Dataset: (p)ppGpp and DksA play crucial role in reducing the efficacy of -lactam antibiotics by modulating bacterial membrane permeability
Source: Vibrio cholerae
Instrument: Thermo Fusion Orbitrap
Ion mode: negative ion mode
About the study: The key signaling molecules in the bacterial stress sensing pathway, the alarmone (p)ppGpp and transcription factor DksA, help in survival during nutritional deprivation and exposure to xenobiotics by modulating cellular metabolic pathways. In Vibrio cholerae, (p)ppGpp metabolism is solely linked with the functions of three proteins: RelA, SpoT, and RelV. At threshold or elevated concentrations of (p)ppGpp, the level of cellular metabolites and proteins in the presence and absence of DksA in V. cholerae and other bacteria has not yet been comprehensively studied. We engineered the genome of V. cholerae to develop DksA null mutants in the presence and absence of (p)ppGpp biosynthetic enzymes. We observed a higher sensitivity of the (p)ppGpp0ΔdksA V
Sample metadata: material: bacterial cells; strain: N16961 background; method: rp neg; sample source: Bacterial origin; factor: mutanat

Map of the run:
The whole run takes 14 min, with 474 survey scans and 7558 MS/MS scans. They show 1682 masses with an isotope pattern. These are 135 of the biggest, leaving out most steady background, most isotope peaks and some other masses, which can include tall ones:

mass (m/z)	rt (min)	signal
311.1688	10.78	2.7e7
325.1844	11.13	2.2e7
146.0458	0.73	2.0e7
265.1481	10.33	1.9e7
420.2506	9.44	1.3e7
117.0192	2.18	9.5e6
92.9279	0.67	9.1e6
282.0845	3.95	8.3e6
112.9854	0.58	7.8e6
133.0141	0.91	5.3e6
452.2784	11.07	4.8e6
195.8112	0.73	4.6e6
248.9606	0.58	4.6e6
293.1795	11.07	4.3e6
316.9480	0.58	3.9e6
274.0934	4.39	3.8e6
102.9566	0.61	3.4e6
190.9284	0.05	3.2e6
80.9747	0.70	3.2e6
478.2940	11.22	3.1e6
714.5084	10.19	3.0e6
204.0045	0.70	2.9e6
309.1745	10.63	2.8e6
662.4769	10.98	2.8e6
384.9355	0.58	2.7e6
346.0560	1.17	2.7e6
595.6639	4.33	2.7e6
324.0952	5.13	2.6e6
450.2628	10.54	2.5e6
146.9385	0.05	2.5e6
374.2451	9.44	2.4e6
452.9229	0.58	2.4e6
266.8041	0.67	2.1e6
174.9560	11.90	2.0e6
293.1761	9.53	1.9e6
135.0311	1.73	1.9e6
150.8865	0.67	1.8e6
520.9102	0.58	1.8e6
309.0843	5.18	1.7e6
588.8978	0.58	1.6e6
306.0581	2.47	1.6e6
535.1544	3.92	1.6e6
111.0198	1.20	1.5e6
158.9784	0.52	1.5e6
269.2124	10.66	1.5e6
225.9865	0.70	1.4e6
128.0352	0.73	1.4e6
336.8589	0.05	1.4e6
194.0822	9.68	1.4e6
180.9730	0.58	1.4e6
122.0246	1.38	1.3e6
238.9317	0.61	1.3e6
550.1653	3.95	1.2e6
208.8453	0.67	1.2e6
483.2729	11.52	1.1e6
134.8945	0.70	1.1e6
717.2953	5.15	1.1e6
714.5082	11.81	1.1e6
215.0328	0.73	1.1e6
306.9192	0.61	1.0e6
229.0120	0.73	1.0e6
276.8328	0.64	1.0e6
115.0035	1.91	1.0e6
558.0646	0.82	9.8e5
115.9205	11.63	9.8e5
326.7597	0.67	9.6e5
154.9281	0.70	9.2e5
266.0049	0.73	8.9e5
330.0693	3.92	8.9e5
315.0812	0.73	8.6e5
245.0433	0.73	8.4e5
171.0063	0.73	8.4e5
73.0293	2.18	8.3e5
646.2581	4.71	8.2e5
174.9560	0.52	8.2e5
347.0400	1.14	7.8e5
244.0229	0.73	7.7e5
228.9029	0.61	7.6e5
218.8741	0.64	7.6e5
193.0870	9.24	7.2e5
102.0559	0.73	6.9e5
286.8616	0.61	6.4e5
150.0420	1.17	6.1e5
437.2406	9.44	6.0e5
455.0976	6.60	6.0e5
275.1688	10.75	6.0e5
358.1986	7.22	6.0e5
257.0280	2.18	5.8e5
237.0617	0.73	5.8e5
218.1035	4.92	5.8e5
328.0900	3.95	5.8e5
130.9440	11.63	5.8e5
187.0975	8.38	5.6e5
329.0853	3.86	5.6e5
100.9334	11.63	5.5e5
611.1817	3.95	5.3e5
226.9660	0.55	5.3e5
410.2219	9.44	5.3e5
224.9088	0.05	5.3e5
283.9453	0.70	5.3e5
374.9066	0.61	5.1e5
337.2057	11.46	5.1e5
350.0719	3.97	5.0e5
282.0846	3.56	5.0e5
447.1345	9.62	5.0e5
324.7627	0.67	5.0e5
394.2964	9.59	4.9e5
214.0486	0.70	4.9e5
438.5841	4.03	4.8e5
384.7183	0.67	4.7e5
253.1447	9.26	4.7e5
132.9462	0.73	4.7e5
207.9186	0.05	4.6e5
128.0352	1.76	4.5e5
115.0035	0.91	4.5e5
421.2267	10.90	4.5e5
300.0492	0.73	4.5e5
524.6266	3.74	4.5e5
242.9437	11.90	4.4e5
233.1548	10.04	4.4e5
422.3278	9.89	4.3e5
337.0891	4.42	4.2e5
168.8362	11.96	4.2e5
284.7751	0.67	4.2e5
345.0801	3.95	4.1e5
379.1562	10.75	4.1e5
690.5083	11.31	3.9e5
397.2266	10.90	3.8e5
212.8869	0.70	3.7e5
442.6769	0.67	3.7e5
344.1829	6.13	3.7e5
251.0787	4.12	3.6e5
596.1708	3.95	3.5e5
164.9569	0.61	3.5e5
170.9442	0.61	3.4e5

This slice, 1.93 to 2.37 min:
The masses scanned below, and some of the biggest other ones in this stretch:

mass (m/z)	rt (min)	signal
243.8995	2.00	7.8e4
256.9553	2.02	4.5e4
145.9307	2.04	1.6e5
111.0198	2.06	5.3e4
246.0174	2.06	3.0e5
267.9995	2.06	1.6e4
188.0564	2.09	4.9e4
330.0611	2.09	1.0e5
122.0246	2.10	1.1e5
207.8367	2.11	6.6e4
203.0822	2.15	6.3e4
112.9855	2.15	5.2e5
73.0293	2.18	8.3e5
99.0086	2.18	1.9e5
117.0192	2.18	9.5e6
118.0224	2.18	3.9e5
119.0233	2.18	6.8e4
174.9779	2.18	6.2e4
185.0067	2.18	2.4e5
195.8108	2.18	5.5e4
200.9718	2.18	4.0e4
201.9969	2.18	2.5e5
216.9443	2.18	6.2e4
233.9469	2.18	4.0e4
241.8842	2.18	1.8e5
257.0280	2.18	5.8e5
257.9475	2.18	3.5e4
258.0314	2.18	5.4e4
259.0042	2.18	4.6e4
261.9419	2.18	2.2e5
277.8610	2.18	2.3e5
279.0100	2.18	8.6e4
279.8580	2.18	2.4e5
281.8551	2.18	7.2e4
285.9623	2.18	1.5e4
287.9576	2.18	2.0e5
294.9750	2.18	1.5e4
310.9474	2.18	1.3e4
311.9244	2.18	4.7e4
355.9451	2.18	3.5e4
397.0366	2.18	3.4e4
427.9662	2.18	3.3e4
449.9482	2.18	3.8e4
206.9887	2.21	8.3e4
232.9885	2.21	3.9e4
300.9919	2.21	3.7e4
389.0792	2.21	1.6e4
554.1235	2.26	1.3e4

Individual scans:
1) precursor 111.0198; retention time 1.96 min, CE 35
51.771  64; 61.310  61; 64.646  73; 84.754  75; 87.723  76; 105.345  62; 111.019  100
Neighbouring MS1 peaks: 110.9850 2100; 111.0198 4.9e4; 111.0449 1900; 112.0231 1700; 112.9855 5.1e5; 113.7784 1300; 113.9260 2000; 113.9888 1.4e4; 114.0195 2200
Tentative composition C4H3N2O2-. Possibly formed in the source. Some main peaks are unassigned, so the spectrum may be mixed.

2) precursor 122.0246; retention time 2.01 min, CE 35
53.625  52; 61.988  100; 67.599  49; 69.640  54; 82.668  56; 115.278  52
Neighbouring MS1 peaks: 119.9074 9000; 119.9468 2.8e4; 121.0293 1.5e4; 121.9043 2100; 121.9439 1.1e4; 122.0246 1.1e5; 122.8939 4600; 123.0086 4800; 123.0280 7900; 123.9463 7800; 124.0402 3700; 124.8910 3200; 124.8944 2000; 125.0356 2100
Tentative composition C6H4NO2-. A better scan would help confirm this. Some main peaks are unassigned, so the spectrum may be mixed.

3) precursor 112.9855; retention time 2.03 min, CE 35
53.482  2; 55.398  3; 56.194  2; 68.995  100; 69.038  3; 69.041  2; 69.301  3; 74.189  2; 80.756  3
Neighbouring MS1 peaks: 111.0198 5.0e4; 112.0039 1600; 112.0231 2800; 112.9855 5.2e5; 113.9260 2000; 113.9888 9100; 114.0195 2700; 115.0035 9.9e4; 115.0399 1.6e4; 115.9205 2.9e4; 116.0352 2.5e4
Mass differences fit CO2 to 68.995. Tentatively Trifluoroacetic acid, O=C(O)C(F)(F)F (C2HF3O2, [M-H]-).
Candidates for C2HF3O2 [M-H]-, with the chance of each:
Trifluoroacetic acid, O=C(O)C(F)(F)F (60%)
not listed (40%)

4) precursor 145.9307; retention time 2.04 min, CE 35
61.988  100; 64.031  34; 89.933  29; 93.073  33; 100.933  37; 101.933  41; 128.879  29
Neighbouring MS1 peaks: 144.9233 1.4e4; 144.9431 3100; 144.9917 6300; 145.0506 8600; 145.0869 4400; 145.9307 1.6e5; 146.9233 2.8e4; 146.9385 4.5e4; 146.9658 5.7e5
Likely inorganic or metal-containing ion. A better scan would help confirm this.

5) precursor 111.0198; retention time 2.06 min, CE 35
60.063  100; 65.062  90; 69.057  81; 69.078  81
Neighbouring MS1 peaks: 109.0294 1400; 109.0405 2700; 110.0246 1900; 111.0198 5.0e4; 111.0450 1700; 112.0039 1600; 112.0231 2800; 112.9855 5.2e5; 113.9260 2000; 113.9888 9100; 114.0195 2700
Tentative composition C4H3N2O2-. Possibly formed in the source. Some main peaks are unassigned, so the spectrum may be mixed.

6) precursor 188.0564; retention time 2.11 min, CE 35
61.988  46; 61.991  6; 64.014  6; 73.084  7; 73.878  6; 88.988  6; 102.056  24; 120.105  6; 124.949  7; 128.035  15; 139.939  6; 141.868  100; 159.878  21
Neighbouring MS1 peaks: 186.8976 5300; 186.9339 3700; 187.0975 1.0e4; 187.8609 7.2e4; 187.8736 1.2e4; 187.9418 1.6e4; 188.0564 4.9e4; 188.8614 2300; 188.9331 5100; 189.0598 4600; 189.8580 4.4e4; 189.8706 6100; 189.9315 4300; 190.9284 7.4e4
Assigned ions: 128.035 C5H6NO3-, 102.056 C4H8NO2-, 88.988 C2HO4-. Composition C7H10NO5-; not identified further. Some main peaks are unassigned, so the spectrum may be mixed. The spectrum may be mixed.

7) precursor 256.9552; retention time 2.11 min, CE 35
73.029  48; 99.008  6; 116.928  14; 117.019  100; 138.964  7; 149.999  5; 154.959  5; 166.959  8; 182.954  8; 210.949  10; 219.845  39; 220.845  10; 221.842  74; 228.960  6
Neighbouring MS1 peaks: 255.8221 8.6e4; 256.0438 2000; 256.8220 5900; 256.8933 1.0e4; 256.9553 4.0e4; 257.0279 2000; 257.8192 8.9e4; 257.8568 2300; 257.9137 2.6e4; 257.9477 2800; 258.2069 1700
Likely inorganic or metal-containing ion. A better scan would help confirm this.

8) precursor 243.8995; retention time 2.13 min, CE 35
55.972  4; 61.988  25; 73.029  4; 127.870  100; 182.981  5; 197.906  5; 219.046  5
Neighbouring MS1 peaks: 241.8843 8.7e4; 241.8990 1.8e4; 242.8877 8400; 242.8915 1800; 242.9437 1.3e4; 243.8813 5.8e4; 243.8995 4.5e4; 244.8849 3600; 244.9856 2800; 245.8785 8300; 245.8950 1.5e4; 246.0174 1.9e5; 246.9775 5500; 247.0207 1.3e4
Likely inorganic or metal-containing ion. A better scan would help confirm this. The spectrum may be mixed.

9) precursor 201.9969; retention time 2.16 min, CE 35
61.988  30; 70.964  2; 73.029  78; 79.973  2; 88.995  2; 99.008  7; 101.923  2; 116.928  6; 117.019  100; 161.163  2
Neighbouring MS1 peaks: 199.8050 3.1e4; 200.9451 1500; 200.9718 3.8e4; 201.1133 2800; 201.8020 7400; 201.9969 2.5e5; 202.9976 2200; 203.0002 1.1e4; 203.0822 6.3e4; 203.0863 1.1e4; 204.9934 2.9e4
No formula scored well. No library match.

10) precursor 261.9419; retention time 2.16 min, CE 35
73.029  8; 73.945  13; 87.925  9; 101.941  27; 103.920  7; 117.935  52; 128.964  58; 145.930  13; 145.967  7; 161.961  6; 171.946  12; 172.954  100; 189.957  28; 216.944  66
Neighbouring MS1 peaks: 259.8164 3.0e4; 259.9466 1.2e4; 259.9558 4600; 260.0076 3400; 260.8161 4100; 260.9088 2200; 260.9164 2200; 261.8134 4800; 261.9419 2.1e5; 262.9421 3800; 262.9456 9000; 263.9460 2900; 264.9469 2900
Likely inorganic or metal-containing ion.

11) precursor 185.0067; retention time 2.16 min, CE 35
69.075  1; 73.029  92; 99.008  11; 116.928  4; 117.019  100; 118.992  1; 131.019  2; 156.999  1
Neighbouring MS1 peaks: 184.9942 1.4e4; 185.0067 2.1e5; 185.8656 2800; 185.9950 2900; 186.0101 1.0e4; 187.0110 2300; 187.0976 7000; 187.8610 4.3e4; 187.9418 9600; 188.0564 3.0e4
[M-H+HCOONa]- of C4H6O4, probably Succinic acid, O=C(O)CCC(=O)O. Another ion of the same compound would help confirm this.

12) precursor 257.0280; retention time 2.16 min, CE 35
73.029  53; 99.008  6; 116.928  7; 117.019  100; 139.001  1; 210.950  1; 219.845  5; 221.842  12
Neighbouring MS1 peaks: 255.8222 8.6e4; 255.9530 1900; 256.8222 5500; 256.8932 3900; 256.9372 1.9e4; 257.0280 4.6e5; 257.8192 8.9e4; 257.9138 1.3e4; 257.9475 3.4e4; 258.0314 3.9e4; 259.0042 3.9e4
Likely inorganic or metal-containing ion. A better scan would help confirm this.

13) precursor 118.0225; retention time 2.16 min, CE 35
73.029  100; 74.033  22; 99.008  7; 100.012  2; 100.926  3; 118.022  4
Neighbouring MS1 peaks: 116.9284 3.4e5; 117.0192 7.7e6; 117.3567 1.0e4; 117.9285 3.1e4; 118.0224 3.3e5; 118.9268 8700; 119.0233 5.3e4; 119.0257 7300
No formula scored well. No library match.

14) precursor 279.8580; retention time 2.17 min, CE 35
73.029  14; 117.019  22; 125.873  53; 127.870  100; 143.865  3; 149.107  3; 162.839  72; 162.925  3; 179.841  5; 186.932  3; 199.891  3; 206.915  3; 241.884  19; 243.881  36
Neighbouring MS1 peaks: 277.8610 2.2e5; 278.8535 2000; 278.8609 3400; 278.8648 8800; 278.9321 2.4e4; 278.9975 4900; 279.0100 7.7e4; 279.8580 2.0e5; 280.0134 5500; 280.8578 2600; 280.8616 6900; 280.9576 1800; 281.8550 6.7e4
Likely inorganic or metal-containing ion.

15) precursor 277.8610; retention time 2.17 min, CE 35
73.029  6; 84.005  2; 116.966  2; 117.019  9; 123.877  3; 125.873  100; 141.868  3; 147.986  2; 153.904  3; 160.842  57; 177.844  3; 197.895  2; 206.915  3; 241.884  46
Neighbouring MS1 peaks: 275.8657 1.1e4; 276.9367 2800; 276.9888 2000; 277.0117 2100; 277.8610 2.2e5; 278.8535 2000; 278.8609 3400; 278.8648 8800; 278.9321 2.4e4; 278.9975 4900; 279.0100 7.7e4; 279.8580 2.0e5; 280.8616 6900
Likely inorganic or metal-containing ion.

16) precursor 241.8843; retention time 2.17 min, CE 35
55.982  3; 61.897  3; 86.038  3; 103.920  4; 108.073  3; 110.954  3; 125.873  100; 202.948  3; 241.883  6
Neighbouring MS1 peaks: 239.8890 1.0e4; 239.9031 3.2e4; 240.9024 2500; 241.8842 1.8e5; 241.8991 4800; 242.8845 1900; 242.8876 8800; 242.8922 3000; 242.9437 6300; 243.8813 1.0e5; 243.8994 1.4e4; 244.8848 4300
Likely inorganic or metal-containing ion.

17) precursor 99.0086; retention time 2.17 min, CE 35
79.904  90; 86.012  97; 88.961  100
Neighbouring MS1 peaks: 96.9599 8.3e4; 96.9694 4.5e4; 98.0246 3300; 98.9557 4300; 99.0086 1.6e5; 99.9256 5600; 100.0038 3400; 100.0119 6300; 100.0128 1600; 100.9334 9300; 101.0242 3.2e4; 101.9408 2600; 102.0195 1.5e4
Appears at about the same time as scan 11, which has this ion among its fragments, so it may be a piece formed before the scan. Going by this scan only: Tentative composition C4H3O3-. Another ion of the same compound would help confirm this. Some main peaks are unassigned, so the spectrum may be mixed.

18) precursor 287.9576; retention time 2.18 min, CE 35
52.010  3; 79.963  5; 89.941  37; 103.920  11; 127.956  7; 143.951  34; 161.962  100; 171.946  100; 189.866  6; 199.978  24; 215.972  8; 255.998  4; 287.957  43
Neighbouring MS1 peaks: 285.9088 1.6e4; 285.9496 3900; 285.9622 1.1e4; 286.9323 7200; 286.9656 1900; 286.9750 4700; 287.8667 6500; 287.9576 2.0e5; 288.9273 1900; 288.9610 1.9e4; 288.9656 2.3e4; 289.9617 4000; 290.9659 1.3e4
Likely inorganic or metal-containing ion.

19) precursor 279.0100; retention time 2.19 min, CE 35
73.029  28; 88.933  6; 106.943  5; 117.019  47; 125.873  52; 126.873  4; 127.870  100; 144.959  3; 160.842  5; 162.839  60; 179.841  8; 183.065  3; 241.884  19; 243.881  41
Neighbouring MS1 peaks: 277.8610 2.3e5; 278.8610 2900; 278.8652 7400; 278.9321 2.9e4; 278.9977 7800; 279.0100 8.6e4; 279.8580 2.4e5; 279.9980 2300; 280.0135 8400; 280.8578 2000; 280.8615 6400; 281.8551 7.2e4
Likely inorganic or metal-containing ion.

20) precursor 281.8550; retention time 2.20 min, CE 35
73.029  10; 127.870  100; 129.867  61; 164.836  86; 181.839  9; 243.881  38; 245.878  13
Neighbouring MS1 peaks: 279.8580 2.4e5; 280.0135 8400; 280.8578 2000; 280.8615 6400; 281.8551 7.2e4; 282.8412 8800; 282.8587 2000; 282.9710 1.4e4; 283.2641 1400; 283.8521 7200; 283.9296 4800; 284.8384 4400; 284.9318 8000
Likely inorganic or metal-containing ion.

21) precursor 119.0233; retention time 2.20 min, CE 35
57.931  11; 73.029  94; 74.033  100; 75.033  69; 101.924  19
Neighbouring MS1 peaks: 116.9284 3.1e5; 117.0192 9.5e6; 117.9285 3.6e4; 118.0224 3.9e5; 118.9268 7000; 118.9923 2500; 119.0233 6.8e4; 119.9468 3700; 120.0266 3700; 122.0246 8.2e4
Mass differences fit CO2 to 75.033. No formula scored well. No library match.

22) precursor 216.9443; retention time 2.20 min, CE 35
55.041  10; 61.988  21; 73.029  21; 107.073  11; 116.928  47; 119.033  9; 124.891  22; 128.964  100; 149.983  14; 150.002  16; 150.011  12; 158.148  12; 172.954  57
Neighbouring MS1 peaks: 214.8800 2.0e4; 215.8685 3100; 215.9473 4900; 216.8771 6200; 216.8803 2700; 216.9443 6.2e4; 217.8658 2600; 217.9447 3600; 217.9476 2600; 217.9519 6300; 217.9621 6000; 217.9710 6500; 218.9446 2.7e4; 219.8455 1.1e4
Likely inorganic or metal-containing ion.

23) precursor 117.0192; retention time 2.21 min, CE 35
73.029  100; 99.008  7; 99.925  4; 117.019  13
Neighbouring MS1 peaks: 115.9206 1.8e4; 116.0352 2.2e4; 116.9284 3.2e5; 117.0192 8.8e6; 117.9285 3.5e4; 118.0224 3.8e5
Elutes with scan 11, and the two masses fit one molecule, C4H6O4, as [M-H+HCOONa]- there and [M-H]- here. Mass differences fit CO2 to 73.029. Fragment formulas: 99.008 C4H3O3-, 73.029 C3H5O2-. [M-H]- of C4H6O4, probably Succinic acid, O=C(O)CCC(=O)O.
Candidates for C4H6O4 [M-H]-, with the chance of each:
Succinic acid, O=C(O)CCC(=O)O (72%)
not listed (28%)

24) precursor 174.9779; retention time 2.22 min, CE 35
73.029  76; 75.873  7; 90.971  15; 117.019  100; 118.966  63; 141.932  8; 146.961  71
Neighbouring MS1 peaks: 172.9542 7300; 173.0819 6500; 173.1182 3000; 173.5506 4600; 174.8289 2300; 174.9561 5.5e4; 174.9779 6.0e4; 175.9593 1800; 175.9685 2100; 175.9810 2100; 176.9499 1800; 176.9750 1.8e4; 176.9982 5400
No formula scored well. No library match.

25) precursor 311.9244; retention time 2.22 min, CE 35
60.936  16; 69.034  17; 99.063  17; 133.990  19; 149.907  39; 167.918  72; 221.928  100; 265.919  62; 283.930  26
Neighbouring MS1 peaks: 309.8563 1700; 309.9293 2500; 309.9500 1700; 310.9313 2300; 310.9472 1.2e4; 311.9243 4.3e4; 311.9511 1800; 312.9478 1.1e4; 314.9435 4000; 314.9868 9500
Likely inorganic or metal-containing ion.

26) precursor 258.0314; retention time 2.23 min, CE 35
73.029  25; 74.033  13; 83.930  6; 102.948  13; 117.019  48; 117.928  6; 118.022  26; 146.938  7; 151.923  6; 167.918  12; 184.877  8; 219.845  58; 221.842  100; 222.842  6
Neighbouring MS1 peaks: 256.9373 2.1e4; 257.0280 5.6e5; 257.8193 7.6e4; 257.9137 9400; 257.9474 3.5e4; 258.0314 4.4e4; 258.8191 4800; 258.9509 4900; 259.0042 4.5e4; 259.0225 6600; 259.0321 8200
Likely inorganic or metal-containing ion. The spectrum may be mixed.

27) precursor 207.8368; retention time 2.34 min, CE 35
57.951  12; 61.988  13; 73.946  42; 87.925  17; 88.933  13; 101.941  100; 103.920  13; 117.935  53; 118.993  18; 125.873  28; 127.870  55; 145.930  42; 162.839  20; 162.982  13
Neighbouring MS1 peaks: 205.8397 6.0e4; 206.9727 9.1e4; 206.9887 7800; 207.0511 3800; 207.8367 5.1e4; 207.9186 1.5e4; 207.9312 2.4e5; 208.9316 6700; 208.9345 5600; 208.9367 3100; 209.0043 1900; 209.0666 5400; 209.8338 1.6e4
Likely inorganic or metal-containing ion. The spectrum may be mixed.

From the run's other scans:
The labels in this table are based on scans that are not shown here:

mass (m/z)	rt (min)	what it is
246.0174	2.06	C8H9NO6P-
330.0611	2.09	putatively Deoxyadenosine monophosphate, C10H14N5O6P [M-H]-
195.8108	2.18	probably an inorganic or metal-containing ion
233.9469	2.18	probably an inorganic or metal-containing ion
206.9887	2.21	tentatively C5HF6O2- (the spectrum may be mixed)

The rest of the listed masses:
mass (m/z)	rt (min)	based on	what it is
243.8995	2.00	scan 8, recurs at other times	probably an inorganic or metal-containing ion (perhaps background, or a peak's tail)
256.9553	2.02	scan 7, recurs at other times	probably an inorganic or metal-containing ion (perhaps background, or a peak's tail)
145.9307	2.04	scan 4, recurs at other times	probably an inorganic or metal-containing ion (perhaps background, or a peak's tail)
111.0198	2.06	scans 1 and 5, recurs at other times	tentatively C4H3N2O2- (the spectrum may be mixed) (perhaps background, or a peak's tail)
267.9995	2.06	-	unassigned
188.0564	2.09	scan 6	probably C7H10NO5- (the spectrum may be mixed)
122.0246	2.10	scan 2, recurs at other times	tentatively C6H4NO2- (the spectrum may be mixed) (perhaps background, or a peak's tail)
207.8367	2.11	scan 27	probably an inorganic or metal-containing ion
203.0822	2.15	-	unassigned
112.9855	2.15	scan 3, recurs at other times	tentatively Trifluoroacetic acid, C2HF3O2 [M-H]-, usually a lab contaminant (perhaps background, or a peak's tail)
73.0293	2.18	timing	probably an in-source fragment of the molecule that gives 117.0192 (likely Succinic acid)
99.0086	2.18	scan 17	tentatively C4H3O3- (the spectrum may be mixed)
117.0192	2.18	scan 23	likely Succinic acid, C4H6O4 [M-H]-
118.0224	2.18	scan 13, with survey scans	probably an isotope peak of 117.0192
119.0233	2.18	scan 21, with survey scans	probably an isotope peak of 117.0192
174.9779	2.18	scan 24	unassigned
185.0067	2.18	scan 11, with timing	probably [M-H+HCOONa]- of the molecule that gives 117.0192 (likely Succinic acid)
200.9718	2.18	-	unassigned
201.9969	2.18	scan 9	unassigned
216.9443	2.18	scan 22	probably an inorganic or metal-containing ion
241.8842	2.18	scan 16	probably an inorganic or metal-containing ion
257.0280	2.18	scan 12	probably an inorganic or metal-containing ion
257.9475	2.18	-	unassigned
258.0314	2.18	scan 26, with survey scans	probably an isotope peak of 257.0280
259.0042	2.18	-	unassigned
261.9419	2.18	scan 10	probably an inorganic or metal-containing ion
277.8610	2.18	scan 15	probably an inorganic or metal-containing ion
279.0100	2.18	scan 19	probably an inorganic or metal-containing ion
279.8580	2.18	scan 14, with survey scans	probably an isotope peak of 277.8610
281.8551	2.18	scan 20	probably an inorganic or metal-containing ion
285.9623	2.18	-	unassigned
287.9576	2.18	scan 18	probably an inorganic or metal-containing ion
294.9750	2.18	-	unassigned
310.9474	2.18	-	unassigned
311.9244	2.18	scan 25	probably an inorganic or metal-containing ion
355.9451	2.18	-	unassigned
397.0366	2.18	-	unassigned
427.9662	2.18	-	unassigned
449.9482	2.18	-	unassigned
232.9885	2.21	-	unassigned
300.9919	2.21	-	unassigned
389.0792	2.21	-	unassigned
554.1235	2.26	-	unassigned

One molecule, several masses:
- At 2.18 min, 3 masses probably come from one molecule, likely Succinic acid (C4H6O4): 117.0192 [M-H]-, 185.0067 [M-H+HCOONa]- and 73.0293 fragment.